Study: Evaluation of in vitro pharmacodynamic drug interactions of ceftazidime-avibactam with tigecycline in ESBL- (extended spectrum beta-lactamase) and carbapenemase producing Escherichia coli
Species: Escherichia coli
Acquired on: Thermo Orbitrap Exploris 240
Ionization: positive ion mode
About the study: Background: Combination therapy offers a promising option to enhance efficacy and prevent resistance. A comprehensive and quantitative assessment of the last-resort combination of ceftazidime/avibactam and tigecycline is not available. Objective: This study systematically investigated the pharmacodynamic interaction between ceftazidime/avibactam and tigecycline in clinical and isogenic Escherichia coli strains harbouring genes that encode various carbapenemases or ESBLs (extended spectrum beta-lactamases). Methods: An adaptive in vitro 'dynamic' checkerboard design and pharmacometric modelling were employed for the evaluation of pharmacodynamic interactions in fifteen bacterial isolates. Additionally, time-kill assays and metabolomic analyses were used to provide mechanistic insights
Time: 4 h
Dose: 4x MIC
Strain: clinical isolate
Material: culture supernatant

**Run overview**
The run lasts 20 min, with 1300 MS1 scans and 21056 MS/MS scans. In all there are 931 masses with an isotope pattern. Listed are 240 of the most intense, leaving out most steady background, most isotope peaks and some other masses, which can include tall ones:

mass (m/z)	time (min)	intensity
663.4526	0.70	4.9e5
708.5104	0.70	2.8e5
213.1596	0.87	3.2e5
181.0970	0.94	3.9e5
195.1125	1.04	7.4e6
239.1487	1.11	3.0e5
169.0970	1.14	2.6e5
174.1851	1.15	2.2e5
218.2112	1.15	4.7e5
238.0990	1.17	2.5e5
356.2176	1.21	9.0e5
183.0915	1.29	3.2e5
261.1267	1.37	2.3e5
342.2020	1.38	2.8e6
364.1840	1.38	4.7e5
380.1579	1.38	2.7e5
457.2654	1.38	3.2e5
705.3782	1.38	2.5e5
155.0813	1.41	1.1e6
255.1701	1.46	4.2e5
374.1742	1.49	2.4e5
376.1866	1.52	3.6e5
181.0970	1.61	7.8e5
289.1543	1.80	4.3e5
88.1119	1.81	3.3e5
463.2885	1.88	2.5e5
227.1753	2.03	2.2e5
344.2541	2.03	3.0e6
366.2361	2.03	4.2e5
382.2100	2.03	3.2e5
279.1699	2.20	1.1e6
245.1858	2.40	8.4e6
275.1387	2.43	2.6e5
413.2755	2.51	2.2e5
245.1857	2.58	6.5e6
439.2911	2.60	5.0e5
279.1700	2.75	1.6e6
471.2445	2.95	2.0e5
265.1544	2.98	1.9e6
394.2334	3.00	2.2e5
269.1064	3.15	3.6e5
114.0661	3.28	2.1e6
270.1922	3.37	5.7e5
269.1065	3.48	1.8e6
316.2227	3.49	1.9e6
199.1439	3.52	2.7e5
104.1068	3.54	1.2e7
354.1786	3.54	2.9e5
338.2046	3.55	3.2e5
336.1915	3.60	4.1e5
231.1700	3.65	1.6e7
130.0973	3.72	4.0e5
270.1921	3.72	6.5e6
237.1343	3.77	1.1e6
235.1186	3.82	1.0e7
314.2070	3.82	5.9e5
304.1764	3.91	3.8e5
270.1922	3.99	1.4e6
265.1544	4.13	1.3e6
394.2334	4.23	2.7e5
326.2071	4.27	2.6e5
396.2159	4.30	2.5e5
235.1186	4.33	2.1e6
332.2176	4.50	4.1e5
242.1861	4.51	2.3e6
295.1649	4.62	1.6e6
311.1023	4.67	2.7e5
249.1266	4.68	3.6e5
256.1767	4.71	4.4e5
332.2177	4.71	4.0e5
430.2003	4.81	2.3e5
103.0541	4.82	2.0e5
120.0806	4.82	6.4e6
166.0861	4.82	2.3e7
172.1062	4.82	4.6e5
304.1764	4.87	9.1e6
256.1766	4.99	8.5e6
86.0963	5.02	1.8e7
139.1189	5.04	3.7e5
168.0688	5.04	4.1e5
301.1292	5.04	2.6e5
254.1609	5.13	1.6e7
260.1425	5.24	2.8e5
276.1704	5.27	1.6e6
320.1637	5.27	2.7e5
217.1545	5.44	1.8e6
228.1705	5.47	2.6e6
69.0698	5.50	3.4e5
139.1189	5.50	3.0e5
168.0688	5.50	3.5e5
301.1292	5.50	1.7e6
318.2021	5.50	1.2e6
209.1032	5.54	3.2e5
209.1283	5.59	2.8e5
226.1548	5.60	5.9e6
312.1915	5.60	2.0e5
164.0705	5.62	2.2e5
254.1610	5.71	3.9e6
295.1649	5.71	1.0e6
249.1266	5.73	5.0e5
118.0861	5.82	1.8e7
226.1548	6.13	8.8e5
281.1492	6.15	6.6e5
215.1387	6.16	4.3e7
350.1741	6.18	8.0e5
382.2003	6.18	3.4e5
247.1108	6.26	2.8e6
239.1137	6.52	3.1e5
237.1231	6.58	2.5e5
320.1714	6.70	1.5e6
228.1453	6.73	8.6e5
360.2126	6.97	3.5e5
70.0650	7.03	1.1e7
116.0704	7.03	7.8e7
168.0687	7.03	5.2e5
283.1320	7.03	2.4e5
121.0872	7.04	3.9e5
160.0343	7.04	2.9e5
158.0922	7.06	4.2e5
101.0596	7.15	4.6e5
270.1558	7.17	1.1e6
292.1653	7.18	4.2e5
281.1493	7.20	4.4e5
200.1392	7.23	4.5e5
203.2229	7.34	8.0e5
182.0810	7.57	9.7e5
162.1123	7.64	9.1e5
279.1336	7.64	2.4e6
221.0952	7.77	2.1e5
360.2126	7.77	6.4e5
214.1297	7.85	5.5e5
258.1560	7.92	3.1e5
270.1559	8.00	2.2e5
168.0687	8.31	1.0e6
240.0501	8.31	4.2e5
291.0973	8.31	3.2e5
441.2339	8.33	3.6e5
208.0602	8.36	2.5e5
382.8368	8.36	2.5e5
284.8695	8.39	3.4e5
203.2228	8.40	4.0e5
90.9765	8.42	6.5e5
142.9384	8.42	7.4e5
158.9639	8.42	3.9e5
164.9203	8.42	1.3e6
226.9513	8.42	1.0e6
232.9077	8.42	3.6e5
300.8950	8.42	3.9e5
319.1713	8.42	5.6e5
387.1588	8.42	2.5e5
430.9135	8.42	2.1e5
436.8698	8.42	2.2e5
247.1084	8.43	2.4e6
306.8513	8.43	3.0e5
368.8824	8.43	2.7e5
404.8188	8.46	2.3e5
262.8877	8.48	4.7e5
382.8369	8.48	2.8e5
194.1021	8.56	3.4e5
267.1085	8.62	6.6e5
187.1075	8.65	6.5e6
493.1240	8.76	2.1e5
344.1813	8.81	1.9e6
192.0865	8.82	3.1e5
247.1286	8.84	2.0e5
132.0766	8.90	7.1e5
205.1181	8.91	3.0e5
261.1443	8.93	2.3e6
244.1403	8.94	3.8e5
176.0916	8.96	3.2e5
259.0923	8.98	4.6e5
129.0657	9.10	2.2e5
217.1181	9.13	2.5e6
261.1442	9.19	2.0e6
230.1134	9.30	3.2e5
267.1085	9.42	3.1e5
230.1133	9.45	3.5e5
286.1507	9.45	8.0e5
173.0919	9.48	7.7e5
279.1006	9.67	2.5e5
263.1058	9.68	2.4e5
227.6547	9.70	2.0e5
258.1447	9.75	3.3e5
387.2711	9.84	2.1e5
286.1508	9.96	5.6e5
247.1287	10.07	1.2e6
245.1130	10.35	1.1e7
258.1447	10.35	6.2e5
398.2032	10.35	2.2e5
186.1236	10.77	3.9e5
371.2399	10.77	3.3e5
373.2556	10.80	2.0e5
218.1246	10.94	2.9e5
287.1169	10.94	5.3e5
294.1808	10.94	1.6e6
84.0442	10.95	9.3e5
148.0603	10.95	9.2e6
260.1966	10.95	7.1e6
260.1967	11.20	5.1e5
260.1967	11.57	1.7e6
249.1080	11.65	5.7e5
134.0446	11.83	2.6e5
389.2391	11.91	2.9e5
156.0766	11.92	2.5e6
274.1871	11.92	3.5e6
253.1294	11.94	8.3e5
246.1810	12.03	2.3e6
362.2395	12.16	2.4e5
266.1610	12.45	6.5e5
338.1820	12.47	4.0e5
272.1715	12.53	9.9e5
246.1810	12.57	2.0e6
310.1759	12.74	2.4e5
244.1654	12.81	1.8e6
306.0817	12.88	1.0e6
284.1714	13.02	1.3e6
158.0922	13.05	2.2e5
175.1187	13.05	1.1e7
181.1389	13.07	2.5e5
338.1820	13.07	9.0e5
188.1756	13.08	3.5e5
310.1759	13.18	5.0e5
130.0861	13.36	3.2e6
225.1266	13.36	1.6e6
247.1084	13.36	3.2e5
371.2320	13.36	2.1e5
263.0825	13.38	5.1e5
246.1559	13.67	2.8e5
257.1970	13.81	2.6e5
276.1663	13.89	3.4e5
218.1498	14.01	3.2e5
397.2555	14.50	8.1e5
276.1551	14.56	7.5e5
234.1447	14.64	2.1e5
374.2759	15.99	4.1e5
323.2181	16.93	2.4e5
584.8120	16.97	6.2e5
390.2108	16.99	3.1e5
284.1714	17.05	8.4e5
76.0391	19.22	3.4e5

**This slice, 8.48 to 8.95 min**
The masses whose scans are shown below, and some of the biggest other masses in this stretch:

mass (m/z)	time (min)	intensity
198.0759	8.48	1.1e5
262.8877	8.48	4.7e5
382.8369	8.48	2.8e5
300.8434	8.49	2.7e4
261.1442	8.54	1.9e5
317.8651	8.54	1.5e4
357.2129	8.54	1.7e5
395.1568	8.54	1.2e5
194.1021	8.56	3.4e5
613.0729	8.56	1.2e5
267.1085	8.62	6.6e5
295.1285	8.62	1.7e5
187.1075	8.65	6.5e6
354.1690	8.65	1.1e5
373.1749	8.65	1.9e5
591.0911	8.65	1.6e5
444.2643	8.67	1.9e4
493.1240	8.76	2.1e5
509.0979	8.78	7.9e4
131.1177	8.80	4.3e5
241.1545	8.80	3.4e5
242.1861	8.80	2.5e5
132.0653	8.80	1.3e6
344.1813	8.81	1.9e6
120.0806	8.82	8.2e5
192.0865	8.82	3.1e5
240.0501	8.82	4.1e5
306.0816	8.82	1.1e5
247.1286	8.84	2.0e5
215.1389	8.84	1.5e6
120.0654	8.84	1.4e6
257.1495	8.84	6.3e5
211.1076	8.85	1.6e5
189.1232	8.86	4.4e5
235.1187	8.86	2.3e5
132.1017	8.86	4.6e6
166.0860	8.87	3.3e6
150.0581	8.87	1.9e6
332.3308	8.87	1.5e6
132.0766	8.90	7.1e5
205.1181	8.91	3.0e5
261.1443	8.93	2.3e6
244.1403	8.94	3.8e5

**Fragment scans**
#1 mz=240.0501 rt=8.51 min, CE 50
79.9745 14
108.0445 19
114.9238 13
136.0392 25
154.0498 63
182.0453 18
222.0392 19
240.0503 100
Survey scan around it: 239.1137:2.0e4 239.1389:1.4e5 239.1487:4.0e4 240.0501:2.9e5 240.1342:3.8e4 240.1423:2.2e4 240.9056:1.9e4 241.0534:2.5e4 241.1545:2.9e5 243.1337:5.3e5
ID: Ion C10H10NO6+, likely [M+H]+ of C10H9NO6; structure open.
Peak assignments: 108.0445 C6H6NO+ | 136.0392 C7H6NO2+ | 154.0498 C7H8NO3+ (loss of C3H2O3) | 182.0453 C8H8NO4+ (loss of C2H2O2) | 222.0392 C10H8NO5+ (loss of H2O) | 240.0503 C10H10NO6+ precursor

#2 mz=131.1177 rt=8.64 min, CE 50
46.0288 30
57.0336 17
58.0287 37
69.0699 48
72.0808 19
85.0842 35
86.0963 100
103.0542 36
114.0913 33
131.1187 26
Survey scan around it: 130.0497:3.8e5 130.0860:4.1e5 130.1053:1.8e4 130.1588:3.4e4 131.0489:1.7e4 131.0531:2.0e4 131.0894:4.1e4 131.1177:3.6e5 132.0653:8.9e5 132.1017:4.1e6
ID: Ion C6H15N2O+, likely [M+H]+ of C6H14N2O; structure open. Likely class: Carboxylic acids and derivatives.
Peak assignments: 46.0288 CH4NO+ (loss of C5H11N) | 57.0336 C3H5O+ (loss of C3H10N2) | 58.0287 C2H4NO+ (loss of C4H11N) | 69.0699 C5H9+ (loss of CH6N2O) | 72.0808 C4H10N+ (loss of C2H5NO) | 86.0963 C5H12N+ (loss of CH3NO) | 114.0913 C6H12NO+ (loss of NH3) | 131.1187 C6H15N2O+ precursor
Candidates for C6H14N2O [M+H]+, with the chance of each: 0.45 N-(5-aminopentyl)formamide, NCCCCCNC=O | 0.55 something else

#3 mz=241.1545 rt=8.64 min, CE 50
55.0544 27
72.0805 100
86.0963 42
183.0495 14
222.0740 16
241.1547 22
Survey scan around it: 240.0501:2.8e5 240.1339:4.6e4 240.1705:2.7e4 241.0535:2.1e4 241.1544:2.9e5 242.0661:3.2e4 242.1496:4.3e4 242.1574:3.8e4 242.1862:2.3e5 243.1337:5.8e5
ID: Ion formula C12H21N2O3+; adduct and structure open.
Peak assignments: 55.0544 C4H7+ | 72.0805 C4H10N+ | 86.0963 C5H12N+ | 241.1547 C12H21N2O3+ precursor

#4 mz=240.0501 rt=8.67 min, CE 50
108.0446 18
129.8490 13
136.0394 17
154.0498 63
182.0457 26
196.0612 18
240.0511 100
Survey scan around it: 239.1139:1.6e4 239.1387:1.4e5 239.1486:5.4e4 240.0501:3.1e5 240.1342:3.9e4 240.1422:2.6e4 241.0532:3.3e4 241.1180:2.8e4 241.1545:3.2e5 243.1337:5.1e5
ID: Ion C10H10NO6+, likely [M+H]+ of C10H9NO6; structure open.
Peak assignments: 108.0446 C6H6NO+ | 136.0394 C7H6NO2+ | 154.0498 C7H8NO3+ (loss of C3H2O3) | 196.0612 C9H10NO4+ (loss of CO2) | 240.0511 C10H10NO6+ precursor

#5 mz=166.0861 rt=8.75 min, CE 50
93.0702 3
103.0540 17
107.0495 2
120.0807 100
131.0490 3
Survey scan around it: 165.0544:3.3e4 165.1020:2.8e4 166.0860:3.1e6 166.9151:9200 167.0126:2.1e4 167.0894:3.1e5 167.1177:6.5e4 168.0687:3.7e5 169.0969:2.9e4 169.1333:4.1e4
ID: [M+H]+, C9H11NO2, NC(Cc1ccccc1)C(=O)O, Phenylalanine [level 2].
Peak assignments: 93.0702 C7H9+ (loss of C2H3NO2) | 103.0540 C8H7+ (loss of CH5NO2) | 107.0495 C7H7O+ (loss of C2H5NO) | 120.0807 C8H10N+ (loss of CH2O2) | 131.0490 C9H7O+ (loss of H2O + NH3)

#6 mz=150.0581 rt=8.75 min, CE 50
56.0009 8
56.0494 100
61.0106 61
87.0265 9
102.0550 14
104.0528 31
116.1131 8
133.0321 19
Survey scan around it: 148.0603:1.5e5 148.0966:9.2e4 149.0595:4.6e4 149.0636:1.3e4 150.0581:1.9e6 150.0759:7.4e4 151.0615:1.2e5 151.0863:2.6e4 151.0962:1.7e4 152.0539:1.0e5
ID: C5H11NO2S, seen as [M+H]+. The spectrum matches Methionine, C(=O)(O)C(N)CCSC (MSI level 2).
Peak assignments: 56.0494 C3H6N+ (loss of C2H6O2S) | 61.0106 C2H5S+ (loss of C3H7NO2) | 102.0550 C4H8NO2+ (loss of CH4S) | 104.0528 C4H10NS+ (loss of CH2O2) | 133.0321 C5H9O2S+ (loss of NH3)

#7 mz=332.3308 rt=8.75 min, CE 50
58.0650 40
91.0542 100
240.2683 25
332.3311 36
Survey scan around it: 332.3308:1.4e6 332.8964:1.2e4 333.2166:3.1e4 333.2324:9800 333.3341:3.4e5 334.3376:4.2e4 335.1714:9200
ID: [M]+ of C23H42N: Benzyl-dimethyl-tetradecylammonium, CCCCCCCCCCCCCC[N+](C)(C)Cc1ccccc1, or an isomer much like it. Likely class: Benzene and substituted derivatives.
Peak assignments: 58.0650 C3H8N+ | 91.0542 C7H7+ | 240.2683 C16H34N+ (loss of C7H8) | 332.3311 C23H42N+ precursor

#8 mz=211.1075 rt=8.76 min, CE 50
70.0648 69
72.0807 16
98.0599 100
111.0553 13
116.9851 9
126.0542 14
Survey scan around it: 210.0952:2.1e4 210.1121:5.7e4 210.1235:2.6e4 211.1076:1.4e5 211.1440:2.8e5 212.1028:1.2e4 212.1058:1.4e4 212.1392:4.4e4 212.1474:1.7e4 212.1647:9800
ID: Ion formula C10H15N2O3+; adduct and structure open.
Peak assignments: 70.0648 C4H8N+ | 72.0807 C4H10N+ | 98.0599 C5H8NO+ | 111.0553 C5H7N2O+ | 126.0542 C6H8NO2+ (loss of C4H7NO)

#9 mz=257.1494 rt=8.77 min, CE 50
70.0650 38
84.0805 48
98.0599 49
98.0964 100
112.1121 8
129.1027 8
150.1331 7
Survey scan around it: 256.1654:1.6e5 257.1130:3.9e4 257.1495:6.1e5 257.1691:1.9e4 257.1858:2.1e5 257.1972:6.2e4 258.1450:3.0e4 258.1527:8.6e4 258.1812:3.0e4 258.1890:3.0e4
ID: Ion C12H21N2O4+, likely [M+H]+ of C12H20N2O4; structure open. Likely class: Carboxylic acids and derivatives.
Peak assignments: 70.0650 C4H8N+ | 84.0805 C5H10N+ | 98.0599 C5H8NO+ | 98.0964 C6H12N+ | 112.1121 C7H14N+ | 129.1027 C6H13N2O+
Candidates for C12H20N2O4 [M+H]+, with the chance of each: 0.10 CCC(C)C(NC(=O)CN1CCCC1=O)C(=O)O | 0.06 CC(C)CC(NC(=O)C1CCCN1C=O)C(=O)O (in silico) | 0.05 CCC(C)C(NC(=O)C1CCCN1C=O)C(=O)O (in silico) | 0.03 CC(C)CC(NC(=O)CN1CCCC1=O)C(=O)O | 0.76 something else

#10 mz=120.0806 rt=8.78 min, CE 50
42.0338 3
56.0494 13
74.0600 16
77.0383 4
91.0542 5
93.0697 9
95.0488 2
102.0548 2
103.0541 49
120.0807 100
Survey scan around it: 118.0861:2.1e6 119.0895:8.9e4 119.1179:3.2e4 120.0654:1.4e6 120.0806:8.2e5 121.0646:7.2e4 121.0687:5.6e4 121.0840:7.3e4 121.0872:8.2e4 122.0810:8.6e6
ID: Ion formula C8H10N+; adduct and structure open. Possibly formed in the source.
Peak assignments: 42.0338 C2H4N+ (loss of C6H6) | 56.0494 C3H6N+ (loss of C5H4) | 77.0383 C6H5+ (loss of C2H5N) | 91.0542 C7H7+ (loss of CH3N) | 93.0697 C7H9+ (loss of HCN) | 103.0541 C8H7+ (loss of NH3) | 120.0807 C8H10N+ precursor

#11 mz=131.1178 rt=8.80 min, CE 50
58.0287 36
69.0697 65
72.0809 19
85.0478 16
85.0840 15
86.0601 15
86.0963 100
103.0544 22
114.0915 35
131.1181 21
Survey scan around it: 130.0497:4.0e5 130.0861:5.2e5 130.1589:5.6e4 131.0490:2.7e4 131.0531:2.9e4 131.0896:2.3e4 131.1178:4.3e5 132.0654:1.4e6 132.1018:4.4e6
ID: Ion C6H15N2O+, likely [M+H]+ of C6H14N2O; structure open. Likely class: Carboxylic acids and derivatives.
Peak assignments: 58.0287 C2H4NO+ (loss of C4H11N) | 69.0697 C5H9+ (loss of CH6N2O) | 72.0809 C4H10N+ (loss of C2H5NO) | 86.0601 C4H8NO+ (loss of C2H7N) | 86.0963 C5H12N+ (loss of CH3NO) | 114.0915 C6H12NO+ (loss of NH3) | 131.1181 C6H15N2O+ precursor
Candidates for C6H14N2O [M+H]+, with the chance of each: 0.45 N-(5-aminopentyl)formamide, NCCCCCNC=O | 0.55 something else

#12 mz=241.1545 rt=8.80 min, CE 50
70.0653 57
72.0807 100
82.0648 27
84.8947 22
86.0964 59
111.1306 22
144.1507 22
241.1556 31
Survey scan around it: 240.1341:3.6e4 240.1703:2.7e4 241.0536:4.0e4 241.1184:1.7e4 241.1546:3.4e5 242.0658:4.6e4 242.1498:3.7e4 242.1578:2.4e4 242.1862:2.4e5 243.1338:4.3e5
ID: Ion formula C12H21N2O3+; adduct and structure open. Likely class: Carboxylic acids and derivatives.
Peak assignments: 70.0653 C4H8N+ | 72.0807 C4H10N+ | 82.0648 C5H8N+ | 86.0964 C5H12N+ | 241.1556 C12H21N2O3+ precursor

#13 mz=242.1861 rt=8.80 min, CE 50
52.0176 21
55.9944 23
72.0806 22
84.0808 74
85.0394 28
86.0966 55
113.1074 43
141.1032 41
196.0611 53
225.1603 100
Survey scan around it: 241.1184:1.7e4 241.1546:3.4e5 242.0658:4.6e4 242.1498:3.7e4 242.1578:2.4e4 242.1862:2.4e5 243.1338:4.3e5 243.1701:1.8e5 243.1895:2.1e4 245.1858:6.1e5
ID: Ion C12H24N3O2+, likely [M+H]+ of C12H23N3O2; structure open.
Peak assignments: 52.0176 C3H2N+ | 72.0806 C4H10N+ | 84.0808 C5H10N+ | 85.0394 C3H5N2O+ | 86.0966 C5H12N+ | 113.1074 C6H13N2+ | 225.1603 C12H21N2O2+ (loss of NH3)
Candidates for C12H23N3O2 [M+H]+, with the chance of each: 0.34 3-(4-aminobutyl)-6-(2-methylpropyl)piperazine-2,5-dione, CC(C)CC1NC(=O)C(CCCCN)NC1=O | 0.05 3-(4-aminobutyl)-6-[(2S)-butan-2-yl]piperazine-2,5-dione, CCC(C)C1NC(=O)C(CCCCN)NC1=O (in silico) | 0.61 something else

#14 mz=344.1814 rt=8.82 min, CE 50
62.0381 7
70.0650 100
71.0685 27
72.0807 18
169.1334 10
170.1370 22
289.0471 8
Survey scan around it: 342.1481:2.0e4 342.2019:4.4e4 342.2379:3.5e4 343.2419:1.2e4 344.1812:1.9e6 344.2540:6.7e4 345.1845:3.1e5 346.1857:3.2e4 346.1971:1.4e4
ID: Tentatively Pro-Val-Glu, CC(C)C(NC(=O)C1CCCN1)C(=O)NC(CCC(=O)O)C(=O)O or a related isomer (C15H25N3O6, [M+H]+).
Peak assignments: 70.0650 C4H8N+ | 72.0807 C4H10N+ | 169.1334 C9H17N2O+

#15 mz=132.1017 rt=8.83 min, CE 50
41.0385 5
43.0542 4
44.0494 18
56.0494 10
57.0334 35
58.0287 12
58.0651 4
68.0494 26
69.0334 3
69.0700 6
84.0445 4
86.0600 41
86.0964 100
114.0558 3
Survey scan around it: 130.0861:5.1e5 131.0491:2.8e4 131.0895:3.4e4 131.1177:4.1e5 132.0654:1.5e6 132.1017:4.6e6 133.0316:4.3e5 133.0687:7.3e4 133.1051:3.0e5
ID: [M+H]+ of C6H13NO2; probably Leucine, CC(C)CC(N)C(=O)O or a near isomer.
Peak assignments: 41.0385 C3H5+ (loss of C3H9NO2) | 43.0542 C3H7+ (loss of C3H7NO2) | 44.0494 C2H6N+ (loss of C4H8O2) | 56.0494 C3H6N+ (loss of C3H8O2) | 57.0334 C3H5O+ (loss of C3H9NO) | 58.0287 C2H4NO+ (loss of C4H10O) | 58.0651 C3H8N+ (loss of C3H6O2) | 68.0494 C4H6N+ | 69.0700 C5H9+ (loss of CH5NO2) | 86.0600 C4H8NO+ (loss of C2H6O) | 86.0964 C5H12N+ (loss of CH2O2)

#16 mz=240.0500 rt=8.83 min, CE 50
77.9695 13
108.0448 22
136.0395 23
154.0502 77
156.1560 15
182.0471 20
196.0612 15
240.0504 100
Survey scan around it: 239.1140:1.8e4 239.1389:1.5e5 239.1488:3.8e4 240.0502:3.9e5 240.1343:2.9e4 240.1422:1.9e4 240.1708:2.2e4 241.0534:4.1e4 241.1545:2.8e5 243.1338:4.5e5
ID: Ion C10H10NO6+, likely [M+H]+ of C10H9NO6; structure open.
Peak assignments: 108.0448 C6H6NO+ | 136.0395 C7H6NO2+ | 154.0502 C7H8NO3+ (loss of C3H2O3) | 196.0612 C9H10NO4+ (loss of CO2) | 240.0504 C10H10NO6+ precursor

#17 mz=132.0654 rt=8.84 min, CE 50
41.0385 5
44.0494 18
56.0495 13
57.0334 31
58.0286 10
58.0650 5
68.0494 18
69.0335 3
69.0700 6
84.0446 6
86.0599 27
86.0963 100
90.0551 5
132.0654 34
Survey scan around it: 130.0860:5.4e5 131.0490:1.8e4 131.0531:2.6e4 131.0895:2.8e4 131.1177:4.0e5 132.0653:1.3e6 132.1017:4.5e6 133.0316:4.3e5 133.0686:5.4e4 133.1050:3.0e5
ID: Ion formula C5H10NO3+; adduct and structure open. Likely class: Carboxylic acids and derivatives. The spectrum may be mixed.
Peak assignments: 41.0385 C3H5+ (loss of C2H5NO3) | 44.0494 C2H6N+ (loss of C3H4O3) | 56.0495 C3H6N+ (loss of C2H4O3) | 57.0334 C3H5O+ (loss of C2H5NO2) | 58.0286 C2H4NO+ (loss of C3H6O2) | 58.0650 C3H8N+ (loss of C2H2O3) | 68.0494 C4H6N+ (loss of CH2O2 + H2O) | 84.0446 C4H6NO+ (loss of CH4O2) | 86.0599 C4H8NO+ (loss of CH2O2) | 90.0551 C3H8NO2+ (loss of C2H2O) | 132.0654 C5H10NO3+ precursor

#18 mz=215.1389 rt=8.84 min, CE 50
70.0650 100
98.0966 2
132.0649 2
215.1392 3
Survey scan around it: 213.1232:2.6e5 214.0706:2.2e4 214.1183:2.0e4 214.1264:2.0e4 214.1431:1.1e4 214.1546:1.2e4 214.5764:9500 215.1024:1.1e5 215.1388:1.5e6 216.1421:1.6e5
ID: [M+H]+ of C10H18N2O3; probably H-Pro-Val-OH, CC(C)C(NC(=O)C1CCCN1)C(=O)O or a near isomer. Likely class: Carboxylic acids and derivatives.
Peak assignments: 70.0650 C4H8N+ | 215.1392 C10H19N2O3+ precursor

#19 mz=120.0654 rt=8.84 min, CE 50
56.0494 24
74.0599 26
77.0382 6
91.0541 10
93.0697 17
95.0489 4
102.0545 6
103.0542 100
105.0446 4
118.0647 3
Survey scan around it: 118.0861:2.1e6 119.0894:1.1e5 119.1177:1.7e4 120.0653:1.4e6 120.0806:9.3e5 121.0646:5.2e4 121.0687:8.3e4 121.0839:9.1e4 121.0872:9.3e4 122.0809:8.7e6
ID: Ion formula C4H10NO3+; adduct and structure open.

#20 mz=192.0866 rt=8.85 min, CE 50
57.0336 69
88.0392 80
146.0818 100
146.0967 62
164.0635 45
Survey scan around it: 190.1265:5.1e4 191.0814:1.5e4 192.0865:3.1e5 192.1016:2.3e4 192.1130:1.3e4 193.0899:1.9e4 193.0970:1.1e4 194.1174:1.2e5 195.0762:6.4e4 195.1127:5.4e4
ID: Ion formula C7H14NO5+; adduct and structure open. Likely class: Carboxylic acids and derivatives.
Peak assignments: 57.0336 C3H5O+ | 88.0392 C3H6NO2+ | 146.0818 C6H12NO3+ (loss of CH2O2)

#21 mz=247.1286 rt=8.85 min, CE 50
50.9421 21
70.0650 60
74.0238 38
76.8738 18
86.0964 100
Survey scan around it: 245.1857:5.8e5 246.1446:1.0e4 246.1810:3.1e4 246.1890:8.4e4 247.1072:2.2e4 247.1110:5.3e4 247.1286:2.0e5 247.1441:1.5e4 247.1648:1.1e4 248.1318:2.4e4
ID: Tentative composition C10H19N2O5+. Likely class: Carboxylic acids and derivatives.
Peak assignments: 70.0650 C4H8N+ | 74.0238 C2H4NO2+ | 86.0964 C5H12N+

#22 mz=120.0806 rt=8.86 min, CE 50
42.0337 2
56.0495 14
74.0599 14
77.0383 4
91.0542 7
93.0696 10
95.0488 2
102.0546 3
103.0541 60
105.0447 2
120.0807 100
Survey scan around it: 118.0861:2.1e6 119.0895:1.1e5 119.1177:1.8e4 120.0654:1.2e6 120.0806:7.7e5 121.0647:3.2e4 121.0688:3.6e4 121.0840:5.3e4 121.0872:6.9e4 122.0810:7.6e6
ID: Ion formula C8H10N+; adduct and structure open. Possibly formed in the source.
Peak assignments: 56.0495 C3H6N+ (loss of C5H4) | 77.0383 C6H5+ (loss of C2H5N) | 91.0542 C7H7+ (loss of CH3N) | 93.0696 C7H9+ (loss of HCN) | 103.0541 C8H7+ (loss of NH3) | 120.0807 C8H10N+ precursor

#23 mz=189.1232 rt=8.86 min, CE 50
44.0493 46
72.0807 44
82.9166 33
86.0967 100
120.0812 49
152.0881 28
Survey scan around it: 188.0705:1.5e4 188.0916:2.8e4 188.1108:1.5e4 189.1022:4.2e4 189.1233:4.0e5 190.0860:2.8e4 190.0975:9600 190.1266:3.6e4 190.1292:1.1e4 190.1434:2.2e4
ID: Ion C8H17N2O3+, likely [M+H]+ of C8H16N2O3; structure open. Likely class: Carboxylic acids and derivatives.
Peak assignments: 44.0493 C2H6N+ | 72.0807 C4H10N+ | 86.0967 C5H12N+

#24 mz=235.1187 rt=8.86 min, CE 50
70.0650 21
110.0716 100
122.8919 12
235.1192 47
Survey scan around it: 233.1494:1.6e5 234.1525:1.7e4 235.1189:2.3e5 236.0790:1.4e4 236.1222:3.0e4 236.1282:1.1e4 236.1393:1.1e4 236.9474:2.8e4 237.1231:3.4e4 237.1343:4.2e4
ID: [M+H]+ of C11H14N4O2, probably Cyclo(his-pro), O=C1C(Cc2cnc[nH]2)N=C(O)C2CCCN12.
Peak assignments: 70.0650 C4H8N+ pyrrolinium (proline/pyrrolidine immonium) | 110.0716 C5H8N3+ histidine immonium | 235.1192 C11H15N4O2+ precursor
Candidates for C11H14N4O2 [M+H]+, with the chance of each: 0.73 Cyclo(his-pro), O=C1C(Cc2cnc[nH]2)N=C(O)C2CCCN12 | 0.27 something else

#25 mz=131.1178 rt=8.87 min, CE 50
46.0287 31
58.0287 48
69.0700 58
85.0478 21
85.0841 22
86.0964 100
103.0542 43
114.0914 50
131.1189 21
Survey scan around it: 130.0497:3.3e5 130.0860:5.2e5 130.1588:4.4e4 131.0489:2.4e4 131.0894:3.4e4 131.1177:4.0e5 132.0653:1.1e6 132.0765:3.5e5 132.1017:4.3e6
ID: Ion C6H15N2O+, likely [M+H]+ of C6H14N2O; structure open. Likely class: Carboxylic acids and derivatives.
Peak assignments: 46.0287 CH4NO+ (loss of C5H11N) | 58.0287 C2H4NO+ (loss of C4H11N) | 69.0700 C5H9+ (loss of CH6N2O) | 86.0964 C5H12N+ (loss of CH3NO) | 114.0914 C6H12NO+ (loss of NH3) | 131.1189 C6H15N2O+ precursor
Candidates for C6H14N2O [M+H]+, with the chance of each: 0.45 N-(5-aminopentyl)formamide, NCCCCCNC=O | 0.55 something else

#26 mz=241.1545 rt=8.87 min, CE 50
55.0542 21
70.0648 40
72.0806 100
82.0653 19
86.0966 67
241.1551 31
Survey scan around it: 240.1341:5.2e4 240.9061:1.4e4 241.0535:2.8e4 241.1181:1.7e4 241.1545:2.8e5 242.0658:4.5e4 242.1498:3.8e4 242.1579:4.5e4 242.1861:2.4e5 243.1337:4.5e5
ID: Ion formula C12H21N2O3+; adduct and structure open. Likely class: Carboxylic acids and derivatives.
Peak assignments: 55.0542 C4H7+ | 70.0648 C4H8N+ | 72.0806 C4H10N+ | 82.0653 C5H8N+ | 86.0966 C5H12N+ | 241.1551 C12H21N2O3+ precursor

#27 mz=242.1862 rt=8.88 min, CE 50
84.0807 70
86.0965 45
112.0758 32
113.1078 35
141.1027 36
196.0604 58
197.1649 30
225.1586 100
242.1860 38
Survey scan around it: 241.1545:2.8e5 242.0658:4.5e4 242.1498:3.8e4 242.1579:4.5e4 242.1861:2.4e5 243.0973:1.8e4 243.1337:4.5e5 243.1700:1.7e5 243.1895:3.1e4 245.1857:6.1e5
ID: Ion C12H24N3O2+, likely [M+H]+ of C12H23N3O2; structure open.
Peak assignments: 84.0807 C5H10N+ | 86.0965 C5H12N+ | 112.0758 C6H10NO+ | 113.1078 C6H13N2+ | 141.1027 C7H13N2O+ | 197.1649 C11H21N2O+ (loss of CH3NO) | 242.1860 C12H24N3O2+ precursor
Candidates for C12H23N3O2 [M+H]+, with the chance of each: 0.34 3-(4-aminobutyl)-6-(2-methylpropyl)piperazine-2,5-dione, CC(C)CC1NC(=O)C(CCCCN)NC1=O | 0.12 3-(4-aminobutyl)-6-[(2S)-butan-2-yl]piperazine-2,5-dione, CCC(C)C1NC(=O)C(CCCCN)NC1=O (in silico) | 0.54 something else

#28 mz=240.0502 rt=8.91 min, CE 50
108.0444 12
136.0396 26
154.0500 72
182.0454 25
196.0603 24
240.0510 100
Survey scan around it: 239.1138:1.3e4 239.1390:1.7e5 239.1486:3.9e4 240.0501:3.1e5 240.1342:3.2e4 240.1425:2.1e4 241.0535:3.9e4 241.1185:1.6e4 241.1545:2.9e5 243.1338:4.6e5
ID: Ion C10H10NO6+, likely [M+H]+ of C10H9NO6; structure open.
Peak assignments: 108.0444 C6H6NO+ | 136.0396 C7H6NO2+ | 154.0500 C7H8NO3+ (loss of C3H2O3) | 182.0454 C8H8NO4+ (loss of C2H2O2) | 196.0603 C9H10NO4+ (loss of CO2) | 240.0510 C10H10NO6+ precursor

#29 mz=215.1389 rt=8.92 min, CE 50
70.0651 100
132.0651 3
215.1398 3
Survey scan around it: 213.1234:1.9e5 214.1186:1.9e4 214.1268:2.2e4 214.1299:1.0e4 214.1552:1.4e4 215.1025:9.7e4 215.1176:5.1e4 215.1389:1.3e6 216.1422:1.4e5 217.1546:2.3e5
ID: [M+H]+ of C10H18N2O3; probably H-Pro-Val-OH, CC(C)C(NC(=O)C1CCCN1)C(=O)O or a near isomer. Likely class: Carboxylic acids and derivatives.
Peak assignments: 70.0651 C4H8N+ | 215.1398 C10H19N2O3+ precursor

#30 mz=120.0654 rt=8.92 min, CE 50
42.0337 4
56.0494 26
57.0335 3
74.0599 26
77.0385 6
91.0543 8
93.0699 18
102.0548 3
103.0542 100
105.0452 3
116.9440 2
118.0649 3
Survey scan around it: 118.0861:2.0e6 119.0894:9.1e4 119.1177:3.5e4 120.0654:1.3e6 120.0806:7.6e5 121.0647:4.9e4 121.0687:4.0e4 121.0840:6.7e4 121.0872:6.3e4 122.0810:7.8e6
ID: Ion formula C4H10NO3+; adduct and structure open.

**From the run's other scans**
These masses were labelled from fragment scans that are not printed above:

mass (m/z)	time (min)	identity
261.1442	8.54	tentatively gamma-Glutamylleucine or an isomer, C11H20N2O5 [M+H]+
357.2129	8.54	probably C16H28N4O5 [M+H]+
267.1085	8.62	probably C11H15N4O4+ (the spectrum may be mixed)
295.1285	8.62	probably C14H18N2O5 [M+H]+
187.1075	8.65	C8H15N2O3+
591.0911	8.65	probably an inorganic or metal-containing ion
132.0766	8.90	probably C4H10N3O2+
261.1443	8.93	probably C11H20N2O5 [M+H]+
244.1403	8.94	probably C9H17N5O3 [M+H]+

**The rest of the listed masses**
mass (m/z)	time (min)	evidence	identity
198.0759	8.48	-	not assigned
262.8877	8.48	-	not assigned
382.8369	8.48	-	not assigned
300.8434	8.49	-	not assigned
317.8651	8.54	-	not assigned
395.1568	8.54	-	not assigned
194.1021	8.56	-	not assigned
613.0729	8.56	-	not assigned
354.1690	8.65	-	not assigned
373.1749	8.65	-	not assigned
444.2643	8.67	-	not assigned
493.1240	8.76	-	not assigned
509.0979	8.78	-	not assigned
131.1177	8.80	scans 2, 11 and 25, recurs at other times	probably C6H14N2O [M+H]+ (perhaps background, or a peak's tail)
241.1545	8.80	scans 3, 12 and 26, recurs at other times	C12H21N2O3+ (perhaps background, or a peak's tail)
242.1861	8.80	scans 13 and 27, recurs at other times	probably C12H23N3O2 [M+H]+ (perhaps background, or a peak's tail)
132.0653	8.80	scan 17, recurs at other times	C5H10NO3+ (the spectrum may be mixed) (perhaps background, or a peak's tail)
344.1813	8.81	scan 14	tentatively Pro-Val-Glu or an isomer, C15H25N3O6 [M+H]+
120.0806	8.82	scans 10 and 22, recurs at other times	C8H10N+ (perhaps background, or a peak's tail)
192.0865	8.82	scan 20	C7H14NO5+
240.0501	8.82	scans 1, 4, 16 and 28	probably C10H9NO6 [M+H]+
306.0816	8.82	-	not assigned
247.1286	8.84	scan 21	tentatively C10H19N2O5+
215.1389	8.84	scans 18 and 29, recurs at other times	likely H-Pro-Val-OH or an isomer, C10H18N2O3 [M+H]+ (perhaps background, or a peak's tail)
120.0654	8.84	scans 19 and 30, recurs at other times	probably C4H10NO3+ (perhaps background, or a peak's tail)
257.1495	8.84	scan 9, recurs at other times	probably C12H20N2O4 [M+H]+ (perhaps background, or a peak's tail)
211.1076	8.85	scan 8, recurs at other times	C10H15N2O3+ (perhaps background, or a peak's tail)
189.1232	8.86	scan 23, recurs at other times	probably C8H16N2O3 [M+H]+ (perhaps background, or a peak's tail)
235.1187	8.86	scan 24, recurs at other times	likely Cyclo(his-pro), C11H14N4O2 [M+H]+ (perhaps background, or a peak's tail)
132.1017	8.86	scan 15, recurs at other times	likely Leucine or an isomer, C6H13NO2 [M+H]+ (perhaps background, or a peak's tail)
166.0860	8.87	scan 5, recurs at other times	putatively Phenylalanine, C9H11NO2 [M+H]+ (perhaps background, or a peak's tail)
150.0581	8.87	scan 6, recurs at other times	putatively Methionine, C5H11NO2S [M+H]+ (perhaps background, or a peak's tail)
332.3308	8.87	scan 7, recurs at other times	Benzyl-dimethyl-tetradecylammonium or an isomer, C23H42N [M]+, usually a lab contaminant (perhaps background, or a peak's tail)
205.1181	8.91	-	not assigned